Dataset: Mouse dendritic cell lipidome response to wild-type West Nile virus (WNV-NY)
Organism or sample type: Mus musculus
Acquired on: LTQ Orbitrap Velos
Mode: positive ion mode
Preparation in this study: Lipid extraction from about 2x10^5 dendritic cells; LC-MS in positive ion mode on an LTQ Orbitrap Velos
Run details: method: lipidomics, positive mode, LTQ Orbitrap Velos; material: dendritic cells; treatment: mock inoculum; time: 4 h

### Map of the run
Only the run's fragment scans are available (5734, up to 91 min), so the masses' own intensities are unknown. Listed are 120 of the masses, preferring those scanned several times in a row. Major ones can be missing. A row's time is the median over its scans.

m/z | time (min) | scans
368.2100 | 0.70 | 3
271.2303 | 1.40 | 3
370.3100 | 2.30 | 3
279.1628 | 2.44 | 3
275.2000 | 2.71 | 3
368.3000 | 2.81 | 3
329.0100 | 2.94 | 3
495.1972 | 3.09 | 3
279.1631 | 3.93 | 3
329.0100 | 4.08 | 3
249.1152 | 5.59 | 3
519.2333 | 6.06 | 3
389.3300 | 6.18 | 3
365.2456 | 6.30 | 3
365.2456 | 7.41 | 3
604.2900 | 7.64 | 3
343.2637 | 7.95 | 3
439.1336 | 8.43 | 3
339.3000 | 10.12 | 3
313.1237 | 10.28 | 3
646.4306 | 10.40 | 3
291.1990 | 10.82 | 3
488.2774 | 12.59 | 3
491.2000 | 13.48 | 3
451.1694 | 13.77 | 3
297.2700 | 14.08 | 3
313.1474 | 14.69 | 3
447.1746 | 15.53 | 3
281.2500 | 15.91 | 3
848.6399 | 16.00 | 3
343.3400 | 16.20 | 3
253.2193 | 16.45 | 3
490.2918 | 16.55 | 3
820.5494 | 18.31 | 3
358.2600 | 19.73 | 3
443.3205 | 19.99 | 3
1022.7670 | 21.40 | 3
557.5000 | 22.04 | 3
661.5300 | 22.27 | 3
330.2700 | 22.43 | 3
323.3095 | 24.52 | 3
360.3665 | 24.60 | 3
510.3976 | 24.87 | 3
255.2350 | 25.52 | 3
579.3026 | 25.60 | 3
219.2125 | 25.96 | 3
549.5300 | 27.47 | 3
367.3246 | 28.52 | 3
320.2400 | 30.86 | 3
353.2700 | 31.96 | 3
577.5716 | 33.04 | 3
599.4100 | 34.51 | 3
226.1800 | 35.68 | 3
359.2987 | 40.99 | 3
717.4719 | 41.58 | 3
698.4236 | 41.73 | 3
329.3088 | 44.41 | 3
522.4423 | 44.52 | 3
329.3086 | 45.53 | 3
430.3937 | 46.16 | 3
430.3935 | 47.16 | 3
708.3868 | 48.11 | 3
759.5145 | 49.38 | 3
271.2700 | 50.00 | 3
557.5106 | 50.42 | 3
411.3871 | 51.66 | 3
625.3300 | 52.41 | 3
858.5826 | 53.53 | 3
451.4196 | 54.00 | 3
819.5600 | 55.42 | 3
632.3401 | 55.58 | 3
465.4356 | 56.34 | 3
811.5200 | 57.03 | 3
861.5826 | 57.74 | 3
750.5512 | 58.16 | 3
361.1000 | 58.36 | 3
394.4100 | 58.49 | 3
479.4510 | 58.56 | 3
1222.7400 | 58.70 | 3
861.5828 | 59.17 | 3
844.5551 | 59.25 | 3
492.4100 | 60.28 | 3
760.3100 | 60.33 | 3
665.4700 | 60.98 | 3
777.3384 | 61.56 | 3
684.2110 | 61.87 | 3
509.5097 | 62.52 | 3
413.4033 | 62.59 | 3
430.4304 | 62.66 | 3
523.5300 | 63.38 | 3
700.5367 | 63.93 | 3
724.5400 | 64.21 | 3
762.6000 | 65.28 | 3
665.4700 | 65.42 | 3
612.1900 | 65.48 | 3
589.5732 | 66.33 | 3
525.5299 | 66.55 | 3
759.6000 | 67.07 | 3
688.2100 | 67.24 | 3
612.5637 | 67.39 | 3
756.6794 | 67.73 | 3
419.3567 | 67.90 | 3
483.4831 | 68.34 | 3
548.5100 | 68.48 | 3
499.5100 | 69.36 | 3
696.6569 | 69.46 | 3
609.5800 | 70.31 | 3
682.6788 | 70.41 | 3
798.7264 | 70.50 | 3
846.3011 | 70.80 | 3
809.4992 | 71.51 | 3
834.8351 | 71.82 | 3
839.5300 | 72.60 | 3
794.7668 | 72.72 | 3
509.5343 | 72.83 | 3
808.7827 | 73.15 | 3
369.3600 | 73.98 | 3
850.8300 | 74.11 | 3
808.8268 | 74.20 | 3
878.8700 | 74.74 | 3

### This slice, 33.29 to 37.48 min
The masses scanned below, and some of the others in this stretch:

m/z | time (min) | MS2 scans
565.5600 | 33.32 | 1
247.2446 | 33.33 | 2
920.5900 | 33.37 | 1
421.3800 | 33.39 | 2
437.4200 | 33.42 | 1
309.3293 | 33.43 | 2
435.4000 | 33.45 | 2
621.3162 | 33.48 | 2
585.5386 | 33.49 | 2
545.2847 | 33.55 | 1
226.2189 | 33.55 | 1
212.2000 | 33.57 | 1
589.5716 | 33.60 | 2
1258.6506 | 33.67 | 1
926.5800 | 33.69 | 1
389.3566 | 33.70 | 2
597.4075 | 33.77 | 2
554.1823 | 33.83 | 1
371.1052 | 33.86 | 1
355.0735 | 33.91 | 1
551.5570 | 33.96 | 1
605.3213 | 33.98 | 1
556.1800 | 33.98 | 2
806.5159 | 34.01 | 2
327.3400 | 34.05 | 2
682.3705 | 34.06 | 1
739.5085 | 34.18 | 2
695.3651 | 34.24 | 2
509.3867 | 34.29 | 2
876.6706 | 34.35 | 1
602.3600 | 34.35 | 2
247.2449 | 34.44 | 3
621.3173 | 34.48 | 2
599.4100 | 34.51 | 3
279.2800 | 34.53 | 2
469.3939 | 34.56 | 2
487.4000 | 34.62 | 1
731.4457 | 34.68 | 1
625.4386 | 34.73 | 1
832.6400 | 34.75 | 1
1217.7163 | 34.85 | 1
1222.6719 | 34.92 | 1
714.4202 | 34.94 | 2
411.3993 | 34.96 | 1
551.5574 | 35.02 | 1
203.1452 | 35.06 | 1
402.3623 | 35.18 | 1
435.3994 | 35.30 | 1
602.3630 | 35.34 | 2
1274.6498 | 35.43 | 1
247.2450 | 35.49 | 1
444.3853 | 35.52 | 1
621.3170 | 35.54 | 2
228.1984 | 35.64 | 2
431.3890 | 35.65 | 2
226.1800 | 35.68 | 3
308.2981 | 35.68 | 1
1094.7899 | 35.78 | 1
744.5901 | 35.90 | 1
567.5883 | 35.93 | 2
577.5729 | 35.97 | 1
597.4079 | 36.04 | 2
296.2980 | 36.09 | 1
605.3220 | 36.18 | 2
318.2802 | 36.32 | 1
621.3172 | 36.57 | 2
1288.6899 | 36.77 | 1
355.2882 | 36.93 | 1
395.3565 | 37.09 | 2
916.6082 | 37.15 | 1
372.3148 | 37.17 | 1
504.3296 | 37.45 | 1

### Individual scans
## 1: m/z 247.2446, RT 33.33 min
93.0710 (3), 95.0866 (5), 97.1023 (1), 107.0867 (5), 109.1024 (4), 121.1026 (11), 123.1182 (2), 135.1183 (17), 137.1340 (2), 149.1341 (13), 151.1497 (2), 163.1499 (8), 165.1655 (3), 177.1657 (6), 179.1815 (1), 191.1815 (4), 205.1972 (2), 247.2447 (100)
Ion formula C18H31+; adduct and structure open.
Peak assignments:
  m/z 93.0710 C7H9+ loss of C11H22
  m/z 95.0866 C7H11+ loss of C11H20
  m/z 97.1023 C7H13+ loss of C11H18
  m/z 107.0867 C8H11+ loss of C10H20
  m/z 109.1024 C8H13+ loss of C10H18
  m/z 121.1026 C9H13+ loss of C9H18
  m/z 123.1182 C9H15+ loss of C9H16
  m/z 135.1183 C10H15+ loss of C8H16
  m/z 137.1340 C10H17+ loss of C8H14
  m/z 149.1341 C11H17+ loss of C7H14
  m/z 151.1497 C11H19+ loss of C7H12
  m/z 163.1499 C12H19+ loss of C6H12
  m/z 165.1655 C12H21+ loss of C6H10
  m/z 177.1657 C13H21+ loss of C5H10
  m/z 179.1815 C13H23+ loss of C5H8
  m/z 191.1815 C14H23+ loss of C4H8
  m/z 205.1972 C15H25+ loss of C3H6
  m/z 247.2447 precursor

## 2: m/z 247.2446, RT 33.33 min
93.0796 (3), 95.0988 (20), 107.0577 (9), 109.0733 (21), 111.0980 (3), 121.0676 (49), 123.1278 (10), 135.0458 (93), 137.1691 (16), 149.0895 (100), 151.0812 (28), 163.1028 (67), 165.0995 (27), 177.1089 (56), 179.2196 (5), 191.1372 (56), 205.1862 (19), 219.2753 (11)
Ion formula C18H31+; adduct and structure open. A better scan would help confirm this. Much of the strong signal is not assigned to this ion.

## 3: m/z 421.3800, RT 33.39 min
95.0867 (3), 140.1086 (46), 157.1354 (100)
Tentative composition C26H49N2O2+.
Peak assignments:
  m/z 140.1086 C8H14NO+
  m/z 157.1354 C8H17N2O+

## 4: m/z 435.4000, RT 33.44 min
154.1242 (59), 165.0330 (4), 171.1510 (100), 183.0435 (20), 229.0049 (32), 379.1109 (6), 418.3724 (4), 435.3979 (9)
Ion formula C27H51N2O2+; adduct and structure open.
Peak assignments:
  m/z 154.1242 C9H16NO+
  m/z 171.1510 C9H19N2O+
  m/z 418.3724 C27H48NO2+ loss of NH3
  m/z 435.3979 precursor

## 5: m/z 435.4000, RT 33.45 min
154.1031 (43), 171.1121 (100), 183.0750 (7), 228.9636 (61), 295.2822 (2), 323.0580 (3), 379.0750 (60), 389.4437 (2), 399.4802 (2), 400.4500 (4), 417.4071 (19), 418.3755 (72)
Ion formula C27H51N2O2+; adduct and structure open. A better scan would help confirm this. Much of the strong signal is not assigned to this ion.

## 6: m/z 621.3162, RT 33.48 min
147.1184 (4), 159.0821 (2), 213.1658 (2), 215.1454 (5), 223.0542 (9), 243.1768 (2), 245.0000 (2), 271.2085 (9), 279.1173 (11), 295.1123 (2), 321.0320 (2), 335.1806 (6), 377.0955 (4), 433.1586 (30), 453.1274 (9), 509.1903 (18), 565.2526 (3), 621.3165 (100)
Ion C33H51O7P2+, likely [M+H]+ of C33H50O7P2; structure open. Class: Benzene and substituted derivatives.
Peak assignments:
  m/z 147.1184 C11H15+
  m/z 159.0821 C11H11O+
  m/z 213.1658 C16H21+
  m/z 215.1454 C15H19O+
  m/z 223.0542 C11H12O3P+
  m/z 243.1768 C17H23O+
  m/z 245.0000 C5H11O7P2+
  m/z 271.2085 C19H27O+
  m/z 279.1173 C15H20O3P+
  m/z 321.0320 C11H15O7P2+
  m/z 377.0955 C15H23O7P2+
  m/z 433.1586 C19H31O7P2+ loss of C14H20
  m/z 453.1274 C21H27O7P2+ loss of C12H24
  m/z 509.1903 C25H35O7P2+ loss of C8H16
  m/z 565.2526 C29H43O7P2+ loss of C4H8
  m/z 621.3165 precursor

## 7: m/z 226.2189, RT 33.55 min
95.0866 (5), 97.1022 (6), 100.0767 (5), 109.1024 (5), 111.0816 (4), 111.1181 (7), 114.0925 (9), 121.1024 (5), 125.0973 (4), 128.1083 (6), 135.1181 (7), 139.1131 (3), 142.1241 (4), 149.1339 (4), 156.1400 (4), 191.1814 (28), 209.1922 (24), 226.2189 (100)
Ion formula C14H28NO+; adduct and structure open. Class: Fatty Acyls.
Peak assignments:
  m/z 95.0866 C7H11+ loss of C7H17NO
  m/z 97.1022 C7H13+ loss of C7H15NO
  m/z 100.0767 C5H10NO+ loss of C9H18
  m/z 109.1024 C8H13+ loss of C6H15NO
  m/z 111.0816 C7H11O+ loss of C7H17N
  m/z 111.1181 C8H15+ loss of C6H13NO
  m/z 114.0925 C6H12NO+ loss of C8H16
  m/z 121.1024 C9H13+
  m/z 125.0973 C8H13O+ loss of C6H15N
  m/z 128.1083 C7H14NO+ loss of C7H14
  m/z 139.1131 C9H15O+ loss of C5H13N
  m/z 142.1241 C8H16NO+ loss of C6H12
  m/z 149.1339 C11H17+
  m/z 156.1400 C9H18NO+ loss of C5H10
  m/z 191.1814 C14H23+ loss of H2O + NH3
  m/z 209.1922 C14H25O+ loss of NH3
  m/z 226.2189 precursor

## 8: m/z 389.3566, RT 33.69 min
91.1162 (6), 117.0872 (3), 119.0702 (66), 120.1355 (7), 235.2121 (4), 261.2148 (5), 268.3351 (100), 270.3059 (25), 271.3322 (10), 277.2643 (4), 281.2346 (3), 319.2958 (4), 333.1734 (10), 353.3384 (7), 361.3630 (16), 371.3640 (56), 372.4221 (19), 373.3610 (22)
Ion formula C25H45N2O+; adduct and structure open. A better scan would help confirm this.

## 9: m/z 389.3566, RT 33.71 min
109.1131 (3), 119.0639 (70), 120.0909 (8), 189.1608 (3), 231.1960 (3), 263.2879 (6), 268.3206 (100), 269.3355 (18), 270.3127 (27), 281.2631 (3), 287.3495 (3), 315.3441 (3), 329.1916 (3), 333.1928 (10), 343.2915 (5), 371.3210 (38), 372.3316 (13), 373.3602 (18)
Ion formula C25H45N2O+; adduct and structure open. A better scan would help confirm this.

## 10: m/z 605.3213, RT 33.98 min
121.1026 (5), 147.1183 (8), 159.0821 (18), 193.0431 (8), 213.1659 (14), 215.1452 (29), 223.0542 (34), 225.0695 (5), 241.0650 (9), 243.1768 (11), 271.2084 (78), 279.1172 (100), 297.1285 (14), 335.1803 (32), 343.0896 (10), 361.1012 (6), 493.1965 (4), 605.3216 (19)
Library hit: Bis (2,4-di-tert-butylphenyl) pentaerythritol diphosphite; C33H50O6P2; [M+H]+; CC(C)(C)c1ccc(OP2OCC3(CO2)COP(Oc2ccc(C(C)(C)C)cc2C(C)(C)C)OC3)c(C(C)(C)C)c1.
Peak assignments:
  m/z 159.0821 C11H11O+
  m/z 213.1659 C16H21+
  m/z 215.1452 C15H19O+
  m/z 223.0542 C11H12O3P+
  m/z 243.1768 C17H23O+
  m/z 271.2084 C19H27O+
  m/z 605.3216 precursor

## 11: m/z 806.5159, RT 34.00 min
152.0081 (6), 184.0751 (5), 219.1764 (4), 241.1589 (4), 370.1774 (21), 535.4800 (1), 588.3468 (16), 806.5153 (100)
[M+Na]+ of C48H69N3O6; a weak lead is CC(C)Cc1cc(Cn2c(=O)n(Cc3cc(CC(C)C)c(O)c(C(C)(C)C)c3)c(=O)n(Cc3cc(CC(C)C)c(O)c(C(C)(C)C)c3)c2=O)cc(C(C)(C)C)c1O or something close to it. Class: Benzene and substituted derivatives.
Peak assignments:
  m/z 152.0081 C3H3N3NaO3+
  m/z 184.0751 C10H11NNaO+
  m/z 219.1764 C15H23O+
  m/z 370.1774 C18H25N3NaO4+
  m/z 806.5153 precursor

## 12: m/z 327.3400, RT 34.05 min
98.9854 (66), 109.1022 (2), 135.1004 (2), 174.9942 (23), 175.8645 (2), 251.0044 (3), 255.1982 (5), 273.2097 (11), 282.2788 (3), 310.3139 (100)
Ion C20H43N2O+, likely [M+H]+ of C20H42N2O; structure open.

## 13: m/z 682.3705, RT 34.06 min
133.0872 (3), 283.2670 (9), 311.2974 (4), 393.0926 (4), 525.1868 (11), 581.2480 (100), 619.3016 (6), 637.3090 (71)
Tentative formulas, best first: C31H56NO15+ 0.29. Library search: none.

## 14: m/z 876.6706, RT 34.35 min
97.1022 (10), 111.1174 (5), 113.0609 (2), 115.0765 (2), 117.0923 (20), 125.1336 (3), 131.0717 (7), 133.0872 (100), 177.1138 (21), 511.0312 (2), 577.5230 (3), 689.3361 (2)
[M+NH4]+ of C44H90O15; a weak lead is CCCCCCCCCCCCCCCCOCCOCCOCCOCCOCCOCCOCCOCCOCCOCCOCCOCCOCCOCCO or something close to it. Class: Organooxygen compounds.
Ranked candidates for C44H90O15 [M+NH4]+:
  CCCCCCCCCCCCCCCCOCCOCCOCCOCCOCCOCCOCCOCCOCCOCCOCCOCCOCCOCCO (29%)
  not listed (71%)
Peak assignments:
  m/z 97.1022 C7H13+
  m/z 111.1174 C8H15+
  m/z 117.0923 C6H13O2+
  m/z 131.0717 C6H11O3+
  m/z 133.0872 C6H13O3+
  m/z 177.1138 C8H17O4+

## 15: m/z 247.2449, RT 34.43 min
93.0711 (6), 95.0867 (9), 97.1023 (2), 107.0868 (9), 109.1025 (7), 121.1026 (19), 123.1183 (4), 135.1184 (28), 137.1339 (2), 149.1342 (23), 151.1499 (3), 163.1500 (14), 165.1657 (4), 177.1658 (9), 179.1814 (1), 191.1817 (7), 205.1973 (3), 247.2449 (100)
Ion formula C18H31+; adduct and structure open.
Peak assignments:
  m/z 93.0711 C7H9+ loss of C11H22
  m/z 95.0867 C7H11+ loss of C11H20
  m/z 97.1023 C7H13+ loss of C11H18
  m/z 107.0868 C8H11+ loss of C10H20
  m/z 109.1025 C8H13+ loss of C10H18
  m/z 121.1026 C9H13+ loss of C9H18
  m/z 123.1183 C9H15+ loss of C9H16
  m/z 135.1184 C10H15+ loss of C8H16
  m/z 137.1339 C10H17+ loss of C8H14
  m/z 149.1342 C11H17+ loss of C7H14
  m/z 151.1499 C11H19+ loss of C7H12
  m/z 163.1500 C12H19+ loss of C6H12
  m/z 165.1657 C12H21+ loss of C6H10
  m/z 177.1658 C13H21+ loss of C5H10
  m/z 179.1814 C13H23+ loss of C5H8
  m/z 191.1817 C14H23+ loss of C4H8
  m/z 205.1973 C15H25+ loss of C3H6
  m/z 247.2449 precursor

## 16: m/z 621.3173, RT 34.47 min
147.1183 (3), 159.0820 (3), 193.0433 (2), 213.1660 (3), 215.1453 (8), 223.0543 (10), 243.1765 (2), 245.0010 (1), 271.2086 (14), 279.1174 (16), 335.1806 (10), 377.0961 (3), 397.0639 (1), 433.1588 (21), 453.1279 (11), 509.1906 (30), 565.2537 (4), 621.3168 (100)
Ion C33H51O7P2+, likely [M+H]+ of C33H50O7P2; structure open. Class: Benzene and substituted derivatives.
Peak assignments:
  m/z 147.1183 C11H15+
  m/z 159.0820 C11H11O+
  m/z 213.1660 C16H21+
  m/z 215.1453 C15H19O+
  m/z 223.0543 C11H12O3P+
  m/z 243.1765 C17H23O+
  m/z 271.2086 C19H27O+
  m/z 279.1174 C15H20O3P+
  m/z 377.0961 C15H23O7P2+
  m/z 397.0639 C17H19O7P2+
  m/z 433.1588 C19H31O7P2+ loss of C14H20
  m/z 453.1279 C21H27O7P2+ loss of C12H24
  m/z 509.1906 C25H35O7P2+ loss of C8H16
  m/z 565.2537 C29H43O7P2+ loss of C4H8
  m/z 621.3168 precursor

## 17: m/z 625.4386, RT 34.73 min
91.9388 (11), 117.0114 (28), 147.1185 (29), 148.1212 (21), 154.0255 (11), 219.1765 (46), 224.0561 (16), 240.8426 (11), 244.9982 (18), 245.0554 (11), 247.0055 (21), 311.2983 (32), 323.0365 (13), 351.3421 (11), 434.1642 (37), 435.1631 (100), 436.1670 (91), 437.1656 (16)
Fragments with one fitting formula: 147.1185 C11H15+. No formula scored well. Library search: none.

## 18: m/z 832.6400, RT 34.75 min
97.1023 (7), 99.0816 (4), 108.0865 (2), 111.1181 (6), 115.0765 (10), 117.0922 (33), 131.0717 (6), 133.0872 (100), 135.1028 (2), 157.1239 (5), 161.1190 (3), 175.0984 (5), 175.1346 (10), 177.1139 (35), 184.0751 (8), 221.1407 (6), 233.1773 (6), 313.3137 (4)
[M+NH4]+ of C42H86O14; a weak lead is CCCCCCCCCCCCCCCCOCCOCCOCCOCCOCCOCCOCCOCCOCCOCCOCCOCCOCCO or something close to it. Class: Organooxygen compounds.
Ranked candidates for C42H86O14 [M+NH4]+:
  CCCCCCCCCCCCCCCCOCCOCCOCCOCCOCCOCCOCCOCCOCCOCCOCCOCCOCCO (34%)
  not listed (66%)
Peak assignments:
  m/z 97.1023 C7H13+
  m/z 111.1181 C8H15+
  m/z 115.0765 C6H11O2+
  m/z 117.0922 C6H13O2+
  m/z 131.0717 C6H11O3+
  m/z 133.0872 C6H13O3+
  m/z 157.1239 C9H17O2+
  m/z 175.0984 C8H15O4+
  m/z 175.1346 C9H19O3+
  m/z 177.1139 C8H17O4+
  m/z 221.1407 C10H21O5+
  m/z 233.1773 C12H25O4+
  m/z 313.3137 C20H41O2+

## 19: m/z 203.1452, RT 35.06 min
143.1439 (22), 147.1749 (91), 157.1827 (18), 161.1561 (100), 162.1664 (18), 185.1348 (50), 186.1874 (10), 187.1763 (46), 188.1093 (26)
Losses from the precursor: H2O to 185.1348. No formula scored well. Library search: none.

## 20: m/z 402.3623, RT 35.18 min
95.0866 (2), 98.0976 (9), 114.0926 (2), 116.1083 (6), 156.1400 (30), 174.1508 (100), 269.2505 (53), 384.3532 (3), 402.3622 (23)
Ion C23H48NO4+, likely [M+H]+ of C23H47NO4; structure open.
Peak assignments:
  m/z 98.0976 C6H12N+
  m/z 116.1083 C6H14NO+
  m/z 156.1400 C9H18NO+
  m/z 174.1508 C9H20NO2+
  m/z 269.2505 C17H33O2+ loss of C6H15NO2
  m/z 402.3622 precursor

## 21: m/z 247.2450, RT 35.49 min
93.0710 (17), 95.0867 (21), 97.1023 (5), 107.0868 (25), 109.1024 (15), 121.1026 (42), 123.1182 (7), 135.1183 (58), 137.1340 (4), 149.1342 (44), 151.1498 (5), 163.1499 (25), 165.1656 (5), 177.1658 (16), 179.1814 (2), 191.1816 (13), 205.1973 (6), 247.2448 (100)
Ion formula C18H31+; adduct and structure open.
Peak assignments:
  m/z 93.0710 C7H9+ loss of C11H22
  m/z 95.0867 C7H11+ loss of C11H20
  m/z 97.1023 C7H13+ loss of C11H18
  m/z 107.0868 C8H11+ loss of C10H20
  m/z 109.1024 C8H13+ loss of C10H18
  m/z 121.1026 C9H13+ loss of C9H18
  m/z 123.1182 C9H15+ loss of C9H16
  m/z 135.1183 C10H15+ loss of C8H16
  m/z 137.1340 C10H17+ loss of C8H14
  m/z 149.1342 C11H17+ loss of C7H14
  m/z 151.1498 C11H19+ loss of C7H12
  m/z 163.1499 C12H19+ loss of C6H12
  m/z 165.1656 C12H21+ loss of C6H10
  m/z 177.1658 C13H21+ loss of C5H10
  m/z 179.1814 C13H23+ loss of C5H8
  m/z 191.1816 C14H23+ loss of C4H8
  m/z 205.1973 C15H25+ loss of C3H6
  m/z 247.2448 precursor

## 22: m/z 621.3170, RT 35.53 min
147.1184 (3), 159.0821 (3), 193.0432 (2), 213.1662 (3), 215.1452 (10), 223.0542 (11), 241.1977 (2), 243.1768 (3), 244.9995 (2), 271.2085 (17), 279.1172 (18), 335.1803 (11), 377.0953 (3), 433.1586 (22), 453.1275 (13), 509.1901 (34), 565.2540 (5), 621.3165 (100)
Ion C33H51O7P2+, likely [M+H]+ of C33H50O7P2; structure open. Class: Benzene and substituted derivatives.
Peak assignments:
  m/z 147.1184 C11H15+
  m/z 159.0821 C11H11O+
  m/z 213.1662 C16H21+
  m/z 215.1452 C15H19O+
  m/z 223.0542 C11H12O3P+
  m/z 241.1977 C18H25+
  m/z 243.1768 C17H23O+
  m/z 244.9995 C5H11O7P2+
  m/z 271.2085 C19H27O+
  m/z 377.0953 C15H23O7P2+
  m/z 433.1586 C19H31O7P2+ loss of C14H20
  m/z 453.1275 C21H27O7P2+ loss of C12H24
  m/z 509.1901 C25H35O7P2+ loss of C8H16
  m/z 565.2540 C29H43O7P2+ loss of C4H8
  m/z 621.3165 precursor

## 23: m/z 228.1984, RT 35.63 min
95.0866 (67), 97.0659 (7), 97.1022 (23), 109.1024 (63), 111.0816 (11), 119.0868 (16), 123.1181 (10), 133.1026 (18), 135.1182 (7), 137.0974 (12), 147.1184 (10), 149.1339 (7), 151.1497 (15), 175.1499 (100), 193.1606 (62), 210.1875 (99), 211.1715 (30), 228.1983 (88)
Ion C13H26NO2+, likely [M+H]+ of C13H25NO2; structure open. Class: Fatty Acyls.
Ranked candidates for C13H25NO2 [M+H]+:
  13-aminotridec-8-enoic acid, NCCCCC=CCCCCCCC(=O)O (32%)
  not listed (68%)
Peak assignments:
  m/z 95.0866 C7H11+ loss of C6H15NO2
  m/z 97.0659 C6H9O+ loss of C7H17NO
  m/z 97.1022 C7H13+ loss of C6H13NO2
  m/z 109.1024 C8H13+ loss of C5H13NO2
  m/z 111.0816 C7H11O+ loss of C6H15NO
  m/z 119.0868 C9H11+
  m/z 123.1181 C9H15+ loss of C4H11NO2
  m/z 133.1026 C10H13+
  m/z 135.1182 C10H15+
  m/z 147.1184 C11H15+
  m/z 149.1339 C11H17+
  m/z 151.1497 C11H19+ loss of C2H7NO2
  m/z 175.1499 C13H19+ loss of 2 H2O + NH3
  m/z 193.1606 C13H21O+ loss of H2O + NH3
  m/z 210.1875 C13H24NO+ loss of H2O
  m/z 211.1715 C13H23O2+ loss of NH3
  m/z 228.1983 precursor

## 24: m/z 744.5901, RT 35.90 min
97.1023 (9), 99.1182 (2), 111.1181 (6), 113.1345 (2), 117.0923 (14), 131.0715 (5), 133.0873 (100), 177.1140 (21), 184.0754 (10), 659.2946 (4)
[M+NH4]+ of C38H78O12; a weak lead is CCCCCCCCCCCCCCCCOCCOCCOCCOCCOCCOCCOCCOCCOCCOCCOCCO or something close to it.
Peak assignments:
  m/z 97.1023 C7H13+
  m/z 111.1181 C8H15+
  m/z 117.0923 C6H13O2+
  m/z 131.0715 C6H11O3+
  m/z 133.0873 C6H13O3+
  m/z 177.1140 C8H17O4+

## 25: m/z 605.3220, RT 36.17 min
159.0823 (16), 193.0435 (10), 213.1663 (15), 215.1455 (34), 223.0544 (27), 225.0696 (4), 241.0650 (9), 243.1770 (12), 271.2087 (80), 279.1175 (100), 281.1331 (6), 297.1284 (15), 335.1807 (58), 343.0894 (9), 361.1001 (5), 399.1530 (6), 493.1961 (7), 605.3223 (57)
Bis (2,4-di-tert-butylphenyl) pentaerythritol diphosphite, CC(C)(C)c1ccc(OP2OCC3(CO2)COP(Oc2ccc(C(C)(C)C)cc2C(C)(C)C)OC3)c(C(C)(C)C)c1 or a close isomer (C33H50O6P2, [M+H]+).
Ranked candidates for C33H50O6P2 [M+H]+:
  Bis (2,4-di-tert-butylphenyl) pentaerythritol diphosphite, CC(C)(C)c1ccc(OP2OCC3(CO2)COP(Oc2ccc(C(C)(C)C)cc2C(C)(C)C)OC3)c(C(C)(C)C)c1 (41%)
  not listed (59%)
Peak assignments:
  m/z 159.0823 C11H11O+
  m/z 213.1663 C16H21+
  m/z 215.1455 C15H19O+
  m/z 223.0544 C11H12O3P+
  m/z 225.0696 C11H14O3P+
  m/z 243.1770 C17H23O+
  m/z 271.2087 C19H27O+
  m/z 279.1175 C15H20O3P+
  m/z 281.1331 C15H22O3P+
  m/z 343.0894 C15H21O5P2+
  m/z 361.1001 C15H23O6P2+
  m/z 399.1530 C19H29O5P2+
  m/z 493.1961 C25H35O6P2+ loss of C8H16
  m/z 605.3223 precursor

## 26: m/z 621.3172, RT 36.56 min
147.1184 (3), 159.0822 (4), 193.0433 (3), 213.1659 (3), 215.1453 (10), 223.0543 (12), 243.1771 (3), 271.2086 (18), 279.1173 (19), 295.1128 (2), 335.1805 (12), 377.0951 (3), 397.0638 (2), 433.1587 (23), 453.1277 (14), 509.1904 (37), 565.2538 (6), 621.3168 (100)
Ion C33H51O7P2+, likely [M+H]+ of C33H50O7P2; structure open. Class: Benzene and substituted derivatives.
Peak assignments:
  m/z 147.1184 C11H15+
  m/z 159.0822 C11H11O+
  m/z 213.1659 C16H21+
  m/z 215.1453 C15H19O+
  m/z 223.0543 C11H12O3P+
  m/z 243.1771 C17H23O+
  m/z 271.2086 C19H27O+
  m/z 279.1173 C15H20O3P+
  m/z 295.1128 C15H20O4P+
  m/z 377.0951 C15H23O7P2+
  m/z 397.0638 C17H19O7P2+
  m/z 433.1587 C19H31O7P2+ loss of C14H20
  m/z 453.1277 C21H27O7P2+ loss of C12H24
  m/z 509.1904 C25H35O7P2+ loss of C8H16
  m/z 565.2538 C29H43O7P2+ loss of C4H8
  m/z 621.3168 precursor

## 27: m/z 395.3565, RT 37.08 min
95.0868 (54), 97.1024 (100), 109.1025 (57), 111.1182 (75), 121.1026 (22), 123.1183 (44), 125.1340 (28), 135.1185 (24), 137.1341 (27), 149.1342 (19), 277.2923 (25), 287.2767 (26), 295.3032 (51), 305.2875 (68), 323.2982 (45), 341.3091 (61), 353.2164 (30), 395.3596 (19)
Ion formula C25H47O3+; adduct and structure open.
Peak assignments:
  m/z 95.0868 C7H11+
  m/z 97.1024 C7H13+
  m/z 109.1025 C8H13+
  m/z 111.1182 C8H15+
  m/z 121.1026 C9H13+
  m/z 123.1183 C9H15+
  m/z 125.1340 C9H17+
  m/z 135.1185 C10H15+
  m/z 137.1341 C10H17+
  m/z 149.1342 C11H17+
  m/z 277.2923 C20H37+ loss of C5H10O3
  m/z 295.3032 C20H39O+ loss of C5H8O2
  m/z 305.2875 C21H37O+ loss of C4H10O2
  m/z 323.2982 C21H39O2+ loss of C4H8O
  m/z 341.3091 C21H41O3+ loss of C4H6
  m/z 395.3596 precursor

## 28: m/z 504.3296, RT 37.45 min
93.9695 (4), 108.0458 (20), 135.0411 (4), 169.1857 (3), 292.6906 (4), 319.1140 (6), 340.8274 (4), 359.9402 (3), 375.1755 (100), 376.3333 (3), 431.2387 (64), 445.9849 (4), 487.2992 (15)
Tentative composition C29H47NO4P+.
Ranked candidates for C29H43O4P [M+NH4]+:
  CC(C)(C)c1cc2c(c(C(C)(C)C)c1)OP(=O)(O)Oc1c(cc(C(C)(C)C)cc1C(C)(C)C)C2 (47%)
  not listed (53%)
Peak assignments:
  m/z 319.1140 C17H20O4P+ loss of C12H27N
  m/z 375.1755 C21H28O4P+ loss of C8H19N
  m/z 431.2387 C25H36O4P+ loss of C4H11N
  m/z 487.2992 C29H44O4P+ loss of NH3

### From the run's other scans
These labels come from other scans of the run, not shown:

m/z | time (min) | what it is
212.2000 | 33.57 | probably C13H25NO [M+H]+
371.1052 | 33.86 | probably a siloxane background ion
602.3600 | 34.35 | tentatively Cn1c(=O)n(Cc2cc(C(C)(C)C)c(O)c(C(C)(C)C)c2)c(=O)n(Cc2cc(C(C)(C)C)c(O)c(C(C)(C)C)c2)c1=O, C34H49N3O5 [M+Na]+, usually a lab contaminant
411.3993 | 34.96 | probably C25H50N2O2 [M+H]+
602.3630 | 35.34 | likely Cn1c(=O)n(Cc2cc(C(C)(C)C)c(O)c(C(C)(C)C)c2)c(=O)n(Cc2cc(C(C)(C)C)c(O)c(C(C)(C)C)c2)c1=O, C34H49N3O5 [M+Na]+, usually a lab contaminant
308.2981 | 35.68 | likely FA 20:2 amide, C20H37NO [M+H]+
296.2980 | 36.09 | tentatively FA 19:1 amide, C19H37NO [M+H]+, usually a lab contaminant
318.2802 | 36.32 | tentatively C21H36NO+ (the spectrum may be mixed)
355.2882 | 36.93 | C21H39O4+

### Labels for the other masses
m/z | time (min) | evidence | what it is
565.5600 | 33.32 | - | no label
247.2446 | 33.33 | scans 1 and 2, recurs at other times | C18H31+ (perhaps background, or a peak's tail)
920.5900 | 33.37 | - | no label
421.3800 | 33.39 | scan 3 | tentatively C26H49N2O2+
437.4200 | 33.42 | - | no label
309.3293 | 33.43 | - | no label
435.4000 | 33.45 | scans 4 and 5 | C27H51N2O2+
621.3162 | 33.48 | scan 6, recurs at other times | probably C33H50O7P2 [M+H]+ (perhaps background, or a peak's tail)
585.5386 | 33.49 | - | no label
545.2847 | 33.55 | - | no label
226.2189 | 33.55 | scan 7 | C14H28NO+
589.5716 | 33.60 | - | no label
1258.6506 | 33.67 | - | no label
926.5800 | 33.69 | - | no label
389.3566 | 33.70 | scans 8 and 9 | probably C25H45N2O+
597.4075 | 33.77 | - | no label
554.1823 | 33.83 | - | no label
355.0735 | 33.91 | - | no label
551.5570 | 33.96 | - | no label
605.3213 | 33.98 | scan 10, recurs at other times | putatively Bis (2,4-di-tert-butylphenyl) pentaerythritol diphosphite, C33H50O6P2 [M+H]+, usually a lab contaminant (perhaps background, or a peak's tail)
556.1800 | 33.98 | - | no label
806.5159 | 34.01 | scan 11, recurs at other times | tentatively CC(C)Cc1cc(Cn2c(=O)n(Cc3cc(CC(C)C)c(O)c(C(C)(C)C)c3)c(=O)n(Cc3cc(CC(C)C)c(O)c(C(C)(C)C)c3)c2=O)cc(C(C)(C)C)c1O or an isomer, C48H69N3O6 [M+Na]+, usually a lab contaminant (perhaps background, or a peak's tail)
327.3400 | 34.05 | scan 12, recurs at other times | probably C20H42N2O [M+H]+ (perhaps background, or a peak's tail)
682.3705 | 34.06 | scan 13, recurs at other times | no label (perhaps background, or a peak's tail)
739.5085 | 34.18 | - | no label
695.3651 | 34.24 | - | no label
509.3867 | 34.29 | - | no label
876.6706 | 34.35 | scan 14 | tentatively CCCCCCCCCCCCCCCCOCCOCCOCCOCCOCCOCCOCCOCCOCCOCCOCCOCCOCCOCCO or an isomer, C44H90O15 [M+NH4]+, usually a lab contaminant
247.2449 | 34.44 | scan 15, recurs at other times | C18H31+ (perhaps background, or a peak's tail)
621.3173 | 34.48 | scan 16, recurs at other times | probably C33H50O7P2 [M+H]+ (perhaps background, or a peak's tail)
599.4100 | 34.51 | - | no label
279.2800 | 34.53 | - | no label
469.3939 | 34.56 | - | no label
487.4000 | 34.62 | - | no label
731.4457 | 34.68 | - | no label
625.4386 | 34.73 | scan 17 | no label
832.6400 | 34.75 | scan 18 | tentatively CCCCCCCCCCCCCCCCOCCOCCOCCOCCOCCOCCOCCOCCOCCOCCOCCOCCOCCO or an isomer, C42H86O14 [M+NH4]+, usually a lab contaminant
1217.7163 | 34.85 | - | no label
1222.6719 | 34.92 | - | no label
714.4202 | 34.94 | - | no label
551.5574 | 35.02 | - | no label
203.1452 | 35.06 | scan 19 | no label
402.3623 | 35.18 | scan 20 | probably C23H47NO4 [M+H]+
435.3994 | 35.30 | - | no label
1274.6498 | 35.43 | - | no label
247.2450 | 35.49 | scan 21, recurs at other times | C18H31+ (perhaps background, or a peak's tail)
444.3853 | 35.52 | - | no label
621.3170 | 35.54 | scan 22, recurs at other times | probably C33H50O7P2 [M+H]+ (perhaps background, or a peak's tail)
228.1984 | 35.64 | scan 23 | probably C13H25NO2 [M+H]+
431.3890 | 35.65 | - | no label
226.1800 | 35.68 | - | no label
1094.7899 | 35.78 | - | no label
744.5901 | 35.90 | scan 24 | tentatively CCCCCCCCCCCCCCCCOCCOCCOCCOCCOCCOCCOCCOCCOCCOCCOCCO or an isomer, C38H78O12 [M+NH4]+, usually a lab contaminant
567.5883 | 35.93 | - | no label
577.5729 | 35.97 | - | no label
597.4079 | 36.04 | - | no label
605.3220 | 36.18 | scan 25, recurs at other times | Bis (2,4-di-tert-butylphenyl) pentaerythritol diphosphite or an isomer, C33H50O6P2 [M+H]+, usually a lab contaminant (perhaps background, or a peak's tail)
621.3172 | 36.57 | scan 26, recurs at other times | probably C33H50O7P2 [M+H]+ (perhaps background, or a peak's tail)
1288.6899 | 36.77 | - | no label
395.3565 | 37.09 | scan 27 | C25H47O3+
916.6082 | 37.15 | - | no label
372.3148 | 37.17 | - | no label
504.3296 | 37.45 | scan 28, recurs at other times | tentatively C29H47NO4P+ (perhaps background, or a peak's tail)